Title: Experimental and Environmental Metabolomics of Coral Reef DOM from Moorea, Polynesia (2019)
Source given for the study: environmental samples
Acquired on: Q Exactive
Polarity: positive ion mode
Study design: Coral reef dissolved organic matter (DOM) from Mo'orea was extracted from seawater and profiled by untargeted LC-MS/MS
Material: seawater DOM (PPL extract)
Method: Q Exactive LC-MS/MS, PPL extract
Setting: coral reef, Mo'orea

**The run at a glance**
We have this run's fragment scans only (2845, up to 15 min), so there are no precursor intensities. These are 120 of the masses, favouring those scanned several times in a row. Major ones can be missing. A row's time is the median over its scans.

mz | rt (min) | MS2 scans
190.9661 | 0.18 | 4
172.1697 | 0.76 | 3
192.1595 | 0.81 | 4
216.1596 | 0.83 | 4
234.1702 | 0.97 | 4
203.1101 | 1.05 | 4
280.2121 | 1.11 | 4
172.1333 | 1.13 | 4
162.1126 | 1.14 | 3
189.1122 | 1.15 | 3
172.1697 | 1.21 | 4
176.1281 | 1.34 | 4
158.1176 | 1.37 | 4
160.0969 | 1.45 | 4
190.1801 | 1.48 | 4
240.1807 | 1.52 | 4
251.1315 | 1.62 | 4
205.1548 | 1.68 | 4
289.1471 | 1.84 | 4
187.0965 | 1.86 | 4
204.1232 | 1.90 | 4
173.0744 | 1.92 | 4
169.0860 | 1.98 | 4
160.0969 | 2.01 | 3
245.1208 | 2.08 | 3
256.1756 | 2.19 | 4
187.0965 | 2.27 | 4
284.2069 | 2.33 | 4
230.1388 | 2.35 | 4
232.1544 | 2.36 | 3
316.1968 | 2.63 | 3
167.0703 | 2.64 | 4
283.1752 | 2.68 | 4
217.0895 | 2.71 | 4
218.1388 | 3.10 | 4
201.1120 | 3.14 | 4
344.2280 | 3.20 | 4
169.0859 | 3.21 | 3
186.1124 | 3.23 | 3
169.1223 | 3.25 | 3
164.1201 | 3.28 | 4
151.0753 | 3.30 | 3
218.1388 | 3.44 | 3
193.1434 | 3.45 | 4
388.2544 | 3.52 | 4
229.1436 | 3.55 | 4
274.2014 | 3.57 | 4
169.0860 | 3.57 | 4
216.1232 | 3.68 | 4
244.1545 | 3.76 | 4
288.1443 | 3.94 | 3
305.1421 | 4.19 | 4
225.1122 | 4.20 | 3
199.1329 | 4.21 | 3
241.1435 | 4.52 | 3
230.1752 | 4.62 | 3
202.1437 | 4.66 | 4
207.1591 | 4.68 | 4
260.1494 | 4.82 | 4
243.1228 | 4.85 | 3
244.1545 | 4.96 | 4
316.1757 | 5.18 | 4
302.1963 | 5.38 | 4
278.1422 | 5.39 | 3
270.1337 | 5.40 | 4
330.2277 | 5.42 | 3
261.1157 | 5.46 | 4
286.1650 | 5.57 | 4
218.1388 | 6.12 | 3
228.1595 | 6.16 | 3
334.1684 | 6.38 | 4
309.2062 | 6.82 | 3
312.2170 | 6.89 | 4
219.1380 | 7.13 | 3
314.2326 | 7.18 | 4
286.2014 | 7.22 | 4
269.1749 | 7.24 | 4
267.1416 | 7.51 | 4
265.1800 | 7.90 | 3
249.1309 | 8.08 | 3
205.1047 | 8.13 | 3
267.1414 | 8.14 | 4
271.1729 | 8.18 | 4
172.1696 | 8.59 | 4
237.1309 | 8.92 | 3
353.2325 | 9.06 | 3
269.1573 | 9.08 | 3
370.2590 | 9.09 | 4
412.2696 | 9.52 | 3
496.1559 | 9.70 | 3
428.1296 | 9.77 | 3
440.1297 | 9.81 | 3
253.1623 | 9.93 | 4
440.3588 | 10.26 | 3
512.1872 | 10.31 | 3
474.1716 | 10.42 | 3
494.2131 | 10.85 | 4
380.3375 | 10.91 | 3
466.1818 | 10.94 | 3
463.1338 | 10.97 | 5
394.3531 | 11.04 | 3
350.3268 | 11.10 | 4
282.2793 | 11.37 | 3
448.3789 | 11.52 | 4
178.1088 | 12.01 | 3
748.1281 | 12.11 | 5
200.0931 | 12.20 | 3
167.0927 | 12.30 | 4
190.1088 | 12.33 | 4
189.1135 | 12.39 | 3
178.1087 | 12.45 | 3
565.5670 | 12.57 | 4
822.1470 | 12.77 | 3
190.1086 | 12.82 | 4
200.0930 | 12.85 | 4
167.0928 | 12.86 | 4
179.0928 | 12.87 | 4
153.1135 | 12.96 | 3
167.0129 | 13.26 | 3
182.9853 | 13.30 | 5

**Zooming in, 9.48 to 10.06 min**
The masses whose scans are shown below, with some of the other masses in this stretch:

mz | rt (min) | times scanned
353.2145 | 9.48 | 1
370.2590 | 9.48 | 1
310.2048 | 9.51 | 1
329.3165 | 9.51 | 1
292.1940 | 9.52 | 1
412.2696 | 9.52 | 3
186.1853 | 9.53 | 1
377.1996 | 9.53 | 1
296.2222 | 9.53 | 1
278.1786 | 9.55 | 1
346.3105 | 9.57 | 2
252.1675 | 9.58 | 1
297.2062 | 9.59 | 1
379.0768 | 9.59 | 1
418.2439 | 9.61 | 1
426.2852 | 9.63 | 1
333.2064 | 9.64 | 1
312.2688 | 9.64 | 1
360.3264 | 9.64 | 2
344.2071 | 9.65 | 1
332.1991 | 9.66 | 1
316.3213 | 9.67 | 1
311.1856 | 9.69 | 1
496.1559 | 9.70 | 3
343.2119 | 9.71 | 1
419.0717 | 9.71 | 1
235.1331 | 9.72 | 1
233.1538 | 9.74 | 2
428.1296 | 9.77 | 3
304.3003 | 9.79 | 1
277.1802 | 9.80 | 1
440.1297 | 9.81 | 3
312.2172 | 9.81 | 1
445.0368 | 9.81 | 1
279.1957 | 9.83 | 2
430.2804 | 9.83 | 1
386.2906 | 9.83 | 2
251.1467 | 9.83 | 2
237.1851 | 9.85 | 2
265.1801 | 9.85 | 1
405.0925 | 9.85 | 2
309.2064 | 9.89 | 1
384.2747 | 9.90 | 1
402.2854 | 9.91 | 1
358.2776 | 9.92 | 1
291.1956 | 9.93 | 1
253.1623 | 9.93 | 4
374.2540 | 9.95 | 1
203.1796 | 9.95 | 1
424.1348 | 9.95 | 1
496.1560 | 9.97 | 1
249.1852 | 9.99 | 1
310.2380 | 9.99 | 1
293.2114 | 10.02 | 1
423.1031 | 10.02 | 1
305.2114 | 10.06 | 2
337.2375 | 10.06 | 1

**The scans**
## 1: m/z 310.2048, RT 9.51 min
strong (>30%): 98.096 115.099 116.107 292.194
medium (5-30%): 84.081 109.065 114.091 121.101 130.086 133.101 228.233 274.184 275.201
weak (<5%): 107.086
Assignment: Likely formula C14H31NO4S ([M+H]+, ion C14H32NO4S+). (p = 0.75).
Assigned peaks: 84.081: C5H10N+ | 98.096: C6H12N+ | 107.086: C8H11+ | 109.065: C7H9O+ | 114.091: C6H12NO+ | 116.107: C6H14NO+ (loss of C8H18O3S) | 130.086: C6H12NO2+ | 228.233: C14H30NO+ (loss of H2O3S) | 274.184: C14H28NO2S+ (loss of 2 H2O) | 292.194: C14H30NO3S+ (loss of H2O)

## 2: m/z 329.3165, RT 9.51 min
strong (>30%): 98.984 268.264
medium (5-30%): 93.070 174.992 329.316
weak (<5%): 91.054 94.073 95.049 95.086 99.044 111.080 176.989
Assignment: [M+H]+ of C19H40N2O2; a weak lead is N,N-dimethyl-3-(tetradecanoylamino)propan-1-amine oxide, CCCCCCCCCCCCCC(=O)NCCC[N+](C)(C)[O-] or something close to it. (p = 0.69). Class: Fatty Acyls.
Assigned peaks: 93.070: C7H9+ | 268.264: C17H34NO+ (loss of C2H7NO) | 329.316: C19H41N2O2+ precursor

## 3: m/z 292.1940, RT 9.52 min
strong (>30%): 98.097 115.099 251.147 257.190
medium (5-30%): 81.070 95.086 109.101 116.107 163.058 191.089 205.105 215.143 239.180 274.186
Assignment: Comes out with scan 1, and the two masses fit one molecule, C14H31NO4S, as [M+H]+ there and [M+H-H2O]+ here. That would make the ion C14H30NO3S+.

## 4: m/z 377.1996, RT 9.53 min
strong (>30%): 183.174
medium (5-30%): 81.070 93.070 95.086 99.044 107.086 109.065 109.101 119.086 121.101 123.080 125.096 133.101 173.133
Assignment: By mass alone: 173.133 C13H17+, 125.096 C8H13O+, 119.086 C9H11+, 109.101 C8H13+, 109.065 C7H9O+, 107.086 C8H11+, 99.044 C5H7O2+, 95.086 C7H11+, 93.070 C7H9+, 81.070 C6H9+. Formula candidates: C18H33O6S+ 0.29. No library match.

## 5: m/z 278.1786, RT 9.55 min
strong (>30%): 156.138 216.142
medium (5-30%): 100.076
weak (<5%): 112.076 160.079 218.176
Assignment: Likely formula C13H27NO3S ([M+H]+, ion C13H28NO3S+). (p = 0.74).
Structure candidates for C13H27NO3S [M+H]+, most likely first: CCCCN(CCCC)C(=O)SCCOCCO (in silico) (0.12) | none of these (0.88)
Assigned peaks: 100.076: C5H10NO+ (loss of C8H18O2S) | 156.138: C9H18NO+ (loss of C4H10O2S) | 216.142: C11H22NOS+ (loss of C2H6O2)

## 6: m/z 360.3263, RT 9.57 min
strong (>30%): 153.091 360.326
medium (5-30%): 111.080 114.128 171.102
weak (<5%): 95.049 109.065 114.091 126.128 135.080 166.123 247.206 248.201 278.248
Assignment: Ion formula probably C24H42NO+. This scan alone may not settle the call.

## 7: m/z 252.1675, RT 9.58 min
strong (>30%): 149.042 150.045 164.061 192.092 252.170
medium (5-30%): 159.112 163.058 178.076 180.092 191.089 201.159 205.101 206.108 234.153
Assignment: Ion formula probably C15H23O3+. What was isolated is the M+1 isotope of that ion.

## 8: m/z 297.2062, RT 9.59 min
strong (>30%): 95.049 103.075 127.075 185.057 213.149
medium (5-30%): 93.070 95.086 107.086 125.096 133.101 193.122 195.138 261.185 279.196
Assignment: Ion formula probably C17H29O4+. (p = 0.82).
Assigned peaks: 93.070: C7H9+ | 95.049: C6H7O+ | 95.086: C7H11+ | 103.075: C5H11O2+ (loss of C12H18O2) | 107.086: C8H11+ (loss of C9H18O4) | 125.096: C8H13O+ (loss of C9H16O3) | 127.075: C7H11O2+ (loss of C10H18O2) | 193.122: C12H17O2+ (loss of C5H12O2) | 195.138: C12H19O2+ (loss of C5H10O2) | 213.149: C12H21O3+ (loss of C5H8O) | 261.185: C17H25O2+ (loss of 2 H2O) | 279.196: C17H27O3+ (loss of H2O)

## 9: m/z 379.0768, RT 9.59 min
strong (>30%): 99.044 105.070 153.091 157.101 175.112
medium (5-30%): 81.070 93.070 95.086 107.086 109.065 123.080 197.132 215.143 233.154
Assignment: By mass alone: 157.101 C12H13+, 153.091 C9H13O2+, 109.065 C7H9O+, 107.086 C8H11+, 105.070 C8H9+, 99.044 C5H7O2+, 95.086 C7H11+, 93.070 C7H9+, 81.070 C6H9+. Formula candidates: C16H15N2O9+ 0.13; C19H20ClO4S+ 0.11. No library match.

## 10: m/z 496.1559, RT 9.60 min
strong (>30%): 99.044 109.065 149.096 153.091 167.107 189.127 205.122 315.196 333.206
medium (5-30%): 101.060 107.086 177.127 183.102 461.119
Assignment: Losses from the precursor: H2O + NH3 to 461.119. By mass alone: 167.107 C10H15O2+, 153.091 C9H13O2+, 109.065 C7H9O+, 107.086 C8H11+, 101.060 C5H9O2+, 99.044 C5H7O2+. Formula candidates: C17H32NNaO12P+ 0.08. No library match.

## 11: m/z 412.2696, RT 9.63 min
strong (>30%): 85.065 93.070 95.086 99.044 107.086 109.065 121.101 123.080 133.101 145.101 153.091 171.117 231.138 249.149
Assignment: Likely formula C22H34O6 ([M+NH4]+, ion C22H38NO6+). (p = 0.88).
Assigned peaks: 85.065: C5H9O+ | 93.070: C7H9+ | 95.086: C7H11+ | 99.044: C5H7O2+ | 107.086: C8H11+ | 109.065: C7H9O+ | 153.091: C9H13O2+ | 171.117: C13H15+ | 249.149: C15H21O3+ (loss of C7H17NO3)

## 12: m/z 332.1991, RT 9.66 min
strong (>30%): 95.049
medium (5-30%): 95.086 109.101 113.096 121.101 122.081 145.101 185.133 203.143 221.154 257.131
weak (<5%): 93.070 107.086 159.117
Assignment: By mass alone: 122.081 C4H12NO3+, 113.096 C7H13O+, 109.101 C8H13+, 95.086 C7H11+, 95.049 C6H7O+. Formula: undetermined. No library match.

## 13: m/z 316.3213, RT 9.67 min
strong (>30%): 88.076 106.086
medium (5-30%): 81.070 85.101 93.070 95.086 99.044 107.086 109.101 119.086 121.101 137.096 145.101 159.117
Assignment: Ion formula probably C19H42NO2+. (p = 0.66).
Assigned peaks: 81.070: C6H9+ | 85.101: C6H13+ | 88.076: C4H10NO+ | 93.070: C7H9+ | 95.086: C7H11+ | 106.086: C4H12NO2+ | 107.086: C8H11+ | 109.101: C8H13+

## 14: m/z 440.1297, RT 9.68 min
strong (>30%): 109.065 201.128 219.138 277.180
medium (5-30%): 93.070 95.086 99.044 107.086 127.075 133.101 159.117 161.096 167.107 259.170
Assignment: By mass alone: 167.107 C10H15O2+, 159.117 C12H15+, 127.075 C7H11O2+, 109.065 C7H9O+, 107.086 C8H11+, 99.044 C5H7O2+, 95.086 C7H11+, 93.070 C7H9+. Formula candidates: C14H28NNaO11P+ 0.20. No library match.

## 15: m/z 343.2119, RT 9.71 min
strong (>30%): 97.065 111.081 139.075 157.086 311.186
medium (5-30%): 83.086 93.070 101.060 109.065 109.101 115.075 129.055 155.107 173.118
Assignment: Likely formula C18H30O6 ([M+H]+, ion C18H31O6+). (p = 0.86).
Assigned peaks: 83.086: C6H11+ | 93.070: C7H9+ | 97.065: C6H9O+ | 101.060: C5H9O2+ | 109.065: C7H9O+ | 109.101: C8H13+ | 111.081: C7H11O+ | 115.075: C6H11O2+ | 129.055: C6H9O3+ | 139.075: C8H11O2+ | 155.107: C9H15O2+ (loss of C9H16O4) | 157.086: C8H13O3+ (loss of C10H18O3) | 173.118: C9H17O3+ (loss of C9H14O3) | 311.186: C17H27O5+ (loss of CH4O)

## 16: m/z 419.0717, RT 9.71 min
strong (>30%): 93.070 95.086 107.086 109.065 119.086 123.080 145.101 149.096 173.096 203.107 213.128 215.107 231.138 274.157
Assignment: By mass alone: 119.086 C9H11+, 109.065 C7H9O+, 107.086 C8H11+, 95.086 C7H11+, 93.070 C7H9+. Formula: undetermined. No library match.

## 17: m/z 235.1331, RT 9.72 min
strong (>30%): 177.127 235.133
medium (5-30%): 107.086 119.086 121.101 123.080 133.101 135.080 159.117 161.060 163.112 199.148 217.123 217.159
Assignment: Likely formula C14H18O3 ([M+H]+, ion C14H19O3+). (p = 0.83).
Assigned peaks: 107.086: C8H11+ (loss of C6H8O3) | 119.086: C9H11+ (loss of C5H8O3) | 159.117: C12H15+ (loss of C2H4O3) | 161.060: C10H9O2+ (loss of C4H10O) | 163.112: C11H15O+ (loss of C3H4O2) | 177.127: C12H17O+ (loss of C2H2O2) | 217.123: C14H17O2+ (loss of H2O) | 235.133: C14H19O3+ precursor

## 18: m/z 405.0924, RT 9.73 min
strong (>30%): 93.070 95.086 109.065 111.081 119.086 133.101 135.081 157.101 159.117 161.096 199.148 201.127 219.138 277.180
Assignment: By mass alone: 159.117 C12H15+, 157.101 C12H13+, 119.086 C9H11+, 111.081 C7H11O+, 109.065 C7H9O+, 95.086 C7H11+, 93.070 C7H9+. Formula candidates: C15H23ClNaO9+ 0.10. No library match.

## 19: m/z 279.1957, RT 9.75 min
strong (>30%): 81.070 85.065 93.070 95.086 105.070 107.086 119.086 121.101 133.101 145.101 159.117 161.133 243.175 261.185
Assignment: The ion is C17H27O3+. (p = 1.00).
Assigned peaks: 81.070: C6H9+ (loss of C11H18O3) | 85.065: C5H9O+ (loss of C12H18O2) | 93.070: C7H9+ (loss of C10H18O3) | 95.086: C7H11+ (loss of C10H16O3) | 105.070: C8H9+ (loss of C9H18O3) | 107.086: C8H11+ (loss of C9H16O3) | 119.086: C9H11+ (loss of C8H16O3) | 159.117: C12H15+ (loss of C5H12O3) | 161.133: C12H17+ (loss of C5H10O3) | 243.175: C17H23O+ (loss of 2 H2O) | 261.185: C17H25O2+ (loss of H2O)

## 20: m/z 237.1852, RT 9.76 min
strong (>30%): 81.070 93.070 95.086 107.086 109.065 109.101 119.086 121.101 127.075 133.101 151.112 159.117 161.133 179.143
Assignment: Likely formula C15H24O2 ([M+H]+, ion C15H25O2+). (p = 0.86).
Assigned peaks: 81.070: C6H9+ (loss of C9H16O2) | 93.070: C7H9+ (loss of C8H16O2) | 95.086: C7H11+ (loss of C8H14O2) | 107.086: C8H11+ (loss of C7H14O2) | 109.065: C7H9O+ (loss of C8H16O) | 109.101: C8H13+ (loss of C7H12O2) | 119.086: C9H11+ (loss of C6H14O2) | 127.075: C7H11O2+ (loss of C8H14) | 151.112: C10H15O+ (loss of C5H10O) | 159.117: C12H15+ | 161.133: C12H17+ (loss of C3H8O2) | 179.143: C12H19O+ (loss of C3H6O)

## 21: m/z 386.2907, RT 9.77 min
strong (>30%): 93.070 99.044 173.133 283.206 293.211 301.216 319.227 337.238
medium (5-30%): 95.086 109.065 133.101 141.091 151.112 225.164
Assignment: Likely formula C21H36O5 ([M+NH4]+, ion C21H40NO5+). (p = 0.96).
Assigned peaks: 93.070: C7H9+ | 95.086: C7H11+ | 99.044: C5H7O2+ | 109.065: C7H9O+ | 141.091: C8H13O2+ | 151.112: C10H15O+ | 173.133: C13H17+ | 283.206: C20H27O+ | 293.211: C18H29O3+ | 301.216: C20H29O2+ | 319.227: C20H31O3+ | 337.238: C20H33O4+

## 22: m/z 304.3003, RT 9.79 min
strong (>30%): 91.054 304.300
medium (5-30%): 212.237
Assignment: Benzododecinium, CCCCCCCCCCCC[N+](C)(C)Cc1ccccc1 or a close isomer (C21H38N, [M]+). (p = 0.97). Class: Benzene and substituted derivatives.
Assigned peaks: 91.054: C7H7+ | 212.237: C14H30N+ (loss of C7H8) | 304.300: C21H38N+ precursor

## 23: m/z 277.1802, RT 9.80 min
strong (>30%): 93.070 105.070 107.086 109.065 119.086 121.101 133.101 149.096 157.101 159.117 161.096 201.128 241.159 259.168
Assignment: The ion is C17H25O3+. (p = 1.00).
Assigned peaks: 93.070: C7H9+ (loss of C10H16O3) | 105.070: C8H9+ (loss of C9H16O3) | 107.086: C8H11+ (loss of C9H14O3) | 109.065: C7H9O+ (loss of C10H16O2) | 119.086: C9H11+ (loss of C8H14O3) | 157.101: C12H13+ (loss of C5H12O3) | 159.117: C12H15+ (loss of C5H10O3) | 161.096: C11H13O+ (loss of C6H12O2) | 201.128: C14H17O+ (loss of C3H8O2) | 241.159: C17H21O+ (loss of 2 H2O)

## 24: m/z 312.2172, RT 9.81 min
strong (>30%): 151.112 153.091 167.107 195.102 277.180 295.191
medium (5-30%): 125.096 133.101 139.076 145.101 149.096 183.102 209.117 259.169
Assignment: Likely formula C17H26O4 ([M+NH4]+, ion C17H30NO4+). (p = 0.94).
Structure candidates for C17H26O4 [M+NH4]+, most likely first: CC=C(C)C1CC=C(C)C(O)CC(=O)CCC(C)C(=O)O1 (0.06) | CC(C)CC12CCC3C(C)CCC4CC(=O)OC(O1)C43O2 (0.04) | none of these (0.90)
Assigned peaks: 125.096: C8H13O+ (loss of C9H17NO3) | 139.076: C8H11O2+ (loss of C9H19NO2) | 151.112: C10H15O+ (loss of C7H15NO3) | 153.091: C9H13O2+ (loss of C8H17NO2) | 167.107: C10H15O2+ (loss of C7H15NO2) | 183.102: C10H15O3+ (loss of C7H15NO) | 195.102: C11H15O3+ (loss of C6H15NO) | 209.117: C12H17O3+ (loss of C5H13NO) | 259.169: C17H23O2+ (loss of 2 H2O + NH3) | 277.180: C17H25O3+ (loss of H2O + NH3) | 295.191: C17H27O4+ (loss of NH3)

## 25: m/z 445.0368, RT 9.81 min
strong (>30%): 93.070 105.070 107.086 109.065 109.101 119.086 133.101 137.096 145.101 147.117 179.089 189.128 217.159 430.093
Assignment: By mass alone: 147.117 C11H15+, 137.096 C9H13O+, 119.086 C9H11+, 109.101 C8H13+, 109.065 C7H9O+, 107.086 C8H11+, 105.070 C8H9+, 93.070 C7H9+. Formula candidates: C16H17N2O9S2+ 0.40. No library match.

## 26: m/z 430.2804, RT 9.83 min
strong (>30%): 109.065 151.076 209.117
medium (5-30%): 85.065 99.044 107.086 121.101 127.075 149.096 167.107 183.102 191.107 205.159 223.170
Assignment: Likely formula C22H36O7 ([M+NH4]+, ion C22H40NO7+). (p = 0.88).
Assigned peaks: 85.065: C5H9O+ | 99.044: C5H7O2+ | 107.086: C8H11+ | 109.065: C7H9O+ | 127.075: C7H11O2+ | 151.076: C9H11O2+ | 167.107: C10H15O2+ | 183.102: C10H15O3+ | 191.107: C12H15O2+ | 205.159: C14H21O+ | 209.117: C12H17O3+ | 223.170: C14H23O2+

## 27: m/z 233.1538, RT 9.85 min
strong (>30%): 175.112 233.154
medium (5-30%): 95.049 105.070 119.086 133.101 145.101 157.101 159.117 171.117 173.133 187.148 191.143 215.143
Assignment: The ion is C15H21O2+. (p = 1.00).
Assigned peaks: 95.049: C6H7O+ (loss of C9H14O) | 105.070: C8H9+ (loss of C7H12O2) | 119.086: C9H11+ (loss of C6H10O2) | 157.101: C12H13+ (loss of C3H8O2) | 159.117: C12H15+ (loss of C3H6O2) | 171.117: C13H15+ (loss of C2H6O2) | 173.133: C13H17+ (loss of C2H4O2) | 175.112: C12H15O+ (loss of C3H6O) | 187.148: C14H19+ (loss of CH2O2) | 191.143: C13H19O+ (loss of C2H2O) | 215.143: C15H19O+ (loss of H2O) | 233.154: C15H21O2+ precursor

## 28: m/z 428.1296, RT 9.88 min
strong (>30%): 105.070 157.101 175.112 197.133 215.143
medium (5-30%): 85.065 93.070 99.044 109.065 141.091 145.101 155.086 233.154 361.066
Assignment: By mass alone: 157.101 C12H13+, 155.086 C12H11+, 141.091 C8H13O2+, 109.065 C7H9O+, 105.070 C8H9+, 99.044 C5H7O2+, 93.070 C7H9+, 85.065 C5H9O+. Formula candidates: C17H22N3O10+ 0.34; C13H28NNaO11P+ 0.09. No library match.

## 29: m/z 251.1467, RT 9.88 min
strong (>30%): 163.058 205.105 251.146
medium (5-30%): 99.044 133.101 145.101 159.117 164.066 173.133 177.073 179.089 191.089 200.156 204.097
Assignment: Ion formula probably C15H23OS+. (p = 0.76).
Assigned peaks: 159.117: C12H15+ (loss of C3H8OS) | 163.058: C10H11S+ (loss of C5H12O) | 164.066: C10H12S+• | 173.133: C13H17+ (loss of C2H6OS) | 177.073: C11H13S+ (loss of C4H10O) | 179.089: C11H15S+ (loss of C4H8O) | 191.089: C12H15S+ (loss of C3H8O) | 200.156: C15H20+• | 204.097: C13H16S+• | 205.105: C13H17S+ (loss of C2H6O) | 251.146: C15H23OS+ precursor

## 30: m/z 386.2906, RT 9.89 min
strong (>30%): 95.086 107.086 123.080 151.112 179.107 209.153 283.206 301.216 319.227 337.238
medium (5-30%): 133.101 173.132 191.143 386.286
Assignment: Likely formula C21H36O5 ([M+NH4]+, ion C21H40NO5+). (p = 0.98).
Assigned peaks: 95.086: C7H11+ | 107.086: C8H11+ | 151.112: C10H15O+ | 173.132: C13H17+ | 179.107: C11H15O2+ | 191.143: C13H19O+ | 209.153: C13H21O2+ (loss of C8H19NO3) | 283.206: C20H27O+ | 301.216: C20H29O2+ | 319.227: C20H31O3+ | 337.238: C20H33O4+

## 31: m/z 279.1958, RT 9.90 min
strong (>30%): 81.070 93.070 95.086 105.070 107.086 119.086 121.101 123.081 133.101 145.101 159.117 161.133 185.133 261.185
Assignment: The ion is C17H27O3+. (p = 1.00).
Assigned peaks: 81.070: C6H9+ (loss of C11H18O3) | 93.070: C7H9+ (loss of C10H18O3) | 95.086: C7H11+ (loss of C10H16O3) | 105.070: C8H9+ (loss of C9H18O3) | 107.086: C8H11+ (loss of C9H16O3) | 119.086: C9H11+ (loss of C8H16O3) | 159.117: C12H15+ (loss of C5H12O3) | 161.133: C12H17+ (loss of C5H10O3) | 185.133: C14H17+ | 261.185: C17H25O2+ (loss of H2O)

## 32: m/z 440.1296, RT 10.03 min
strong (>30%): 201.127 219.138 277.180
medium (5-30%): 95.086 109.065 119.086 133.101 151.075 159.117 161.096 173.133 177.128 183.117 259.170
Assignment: By mass alone: 173.133 C13H17+, 159.117 C12H15+, 151.075 C9H11O2+, 119.086 C9H11+, 109.065 C7H9O+, 95.086 C7H11+. Formula candidates: C14H28NNaO11P+ 0.18. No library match.

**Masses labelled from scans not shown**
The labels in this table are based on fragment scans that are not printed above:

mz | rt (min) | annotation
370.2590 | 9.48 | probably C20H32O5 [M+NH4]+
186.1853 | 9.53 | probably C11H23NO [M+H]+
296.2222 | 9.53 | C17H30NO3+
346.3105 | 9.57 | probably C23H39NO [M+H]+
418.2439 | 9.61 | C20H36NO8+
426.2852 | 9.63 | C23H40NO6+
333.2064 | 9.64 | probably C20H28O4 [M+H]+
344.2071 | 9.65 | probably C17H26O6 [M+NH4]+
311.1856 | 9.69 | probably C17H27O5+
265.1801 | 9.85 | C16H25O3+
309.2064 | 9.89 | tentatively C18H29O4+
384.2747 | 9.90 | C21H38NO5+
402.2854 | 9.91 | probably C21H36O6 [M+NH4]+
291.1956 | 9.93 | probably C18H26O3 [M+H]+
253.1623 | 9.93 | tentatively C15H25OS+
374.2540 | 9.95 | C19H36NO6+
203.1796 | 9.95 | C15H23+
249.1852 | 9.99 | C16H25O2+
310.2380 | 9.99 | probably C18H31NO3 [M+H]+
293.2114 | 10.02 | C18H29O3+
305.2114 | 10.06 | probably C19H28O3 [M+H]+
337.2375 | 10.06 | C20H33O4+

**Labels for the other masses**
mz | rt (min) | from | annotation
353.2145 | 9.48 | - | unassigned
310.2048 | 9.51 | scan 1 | probably C14H31NO4S [M+H]+
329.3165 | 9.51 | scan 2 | tentatively N,N-dimethyl-3-(tetradecanoylamino)propan-1-amine oxide or an isomer, C19H40N2O2 [M+H]+, usually a lab contaminant
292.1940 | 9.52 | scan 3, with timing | probably [M+H-H2O]+ of the molecule that gives 310.2048 (C14H31NO4S)
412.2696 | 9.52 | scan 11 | probably C22H34O6 [M+NH4]+
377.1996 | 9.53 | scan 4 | unassigned
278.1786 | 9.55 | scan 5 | probably C13H27NO3S [M+H]+
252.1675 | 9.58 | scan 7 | perhaps an isotope peak of C15H23O3+
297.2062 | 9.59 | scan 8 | tentatively C17H29O4+
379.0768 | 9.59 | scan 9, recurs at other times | unassigned (perhaps background, or a peak's tail)
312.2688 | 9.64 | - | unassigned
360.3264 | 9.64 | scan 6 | tentatively C24H42NO+
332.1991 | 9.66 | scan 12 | unassigned
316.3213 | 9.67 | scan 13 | tentatively C19H42NO2+
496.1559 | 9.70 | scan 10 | unassigned
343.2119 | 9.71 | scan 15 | probably C18H30O6 [M+H]+
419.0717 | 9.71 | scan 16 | unassigned
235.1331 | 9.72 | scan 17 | probably C14H18O3 [M+H]+
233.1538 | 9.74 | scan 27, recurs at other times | C15H21O2+ (perhaps background, or a peak's tail)
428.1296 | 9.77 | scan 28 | unassigned
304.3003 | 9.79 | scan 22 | Benzododecinium or an isomer, C21H38N [M]+, usually a lab contaminant
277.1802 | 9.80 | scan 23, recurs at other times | C17H25O3+ (perhaps background, or a peak's tail)
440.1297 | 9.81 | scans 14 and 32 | unassigned
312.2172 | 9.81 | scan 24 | probably C17H26O4 [M+NH4]+
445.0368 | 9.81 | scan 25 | unassigned
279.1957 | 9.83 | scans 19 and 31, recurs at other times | C17H27O3+ (perhaps background, or a peak's tail)
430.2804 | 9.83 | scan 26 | probably C22H36O7 [M+NH4]+
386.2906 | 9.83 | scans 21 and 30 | probably C21H36O5 [M+NH4]+
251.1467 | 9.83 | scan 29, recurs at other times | tentatively C15H23OS+ (perhaps background, or a peak's tail)
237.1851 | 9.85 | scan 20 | probably C15H24O2 [M+H]+
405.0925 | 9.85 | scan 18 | unassigned
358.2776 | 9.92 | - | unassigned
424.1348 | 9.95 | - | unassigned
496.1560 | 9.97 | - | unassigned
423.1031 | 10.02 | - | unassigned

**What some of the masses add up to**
- At 9.51 min, 2 masses probably come from one molecule, C14H31NO4S: 310.2048 [M+H]+ and 292.1940 [M+H-H2O]+.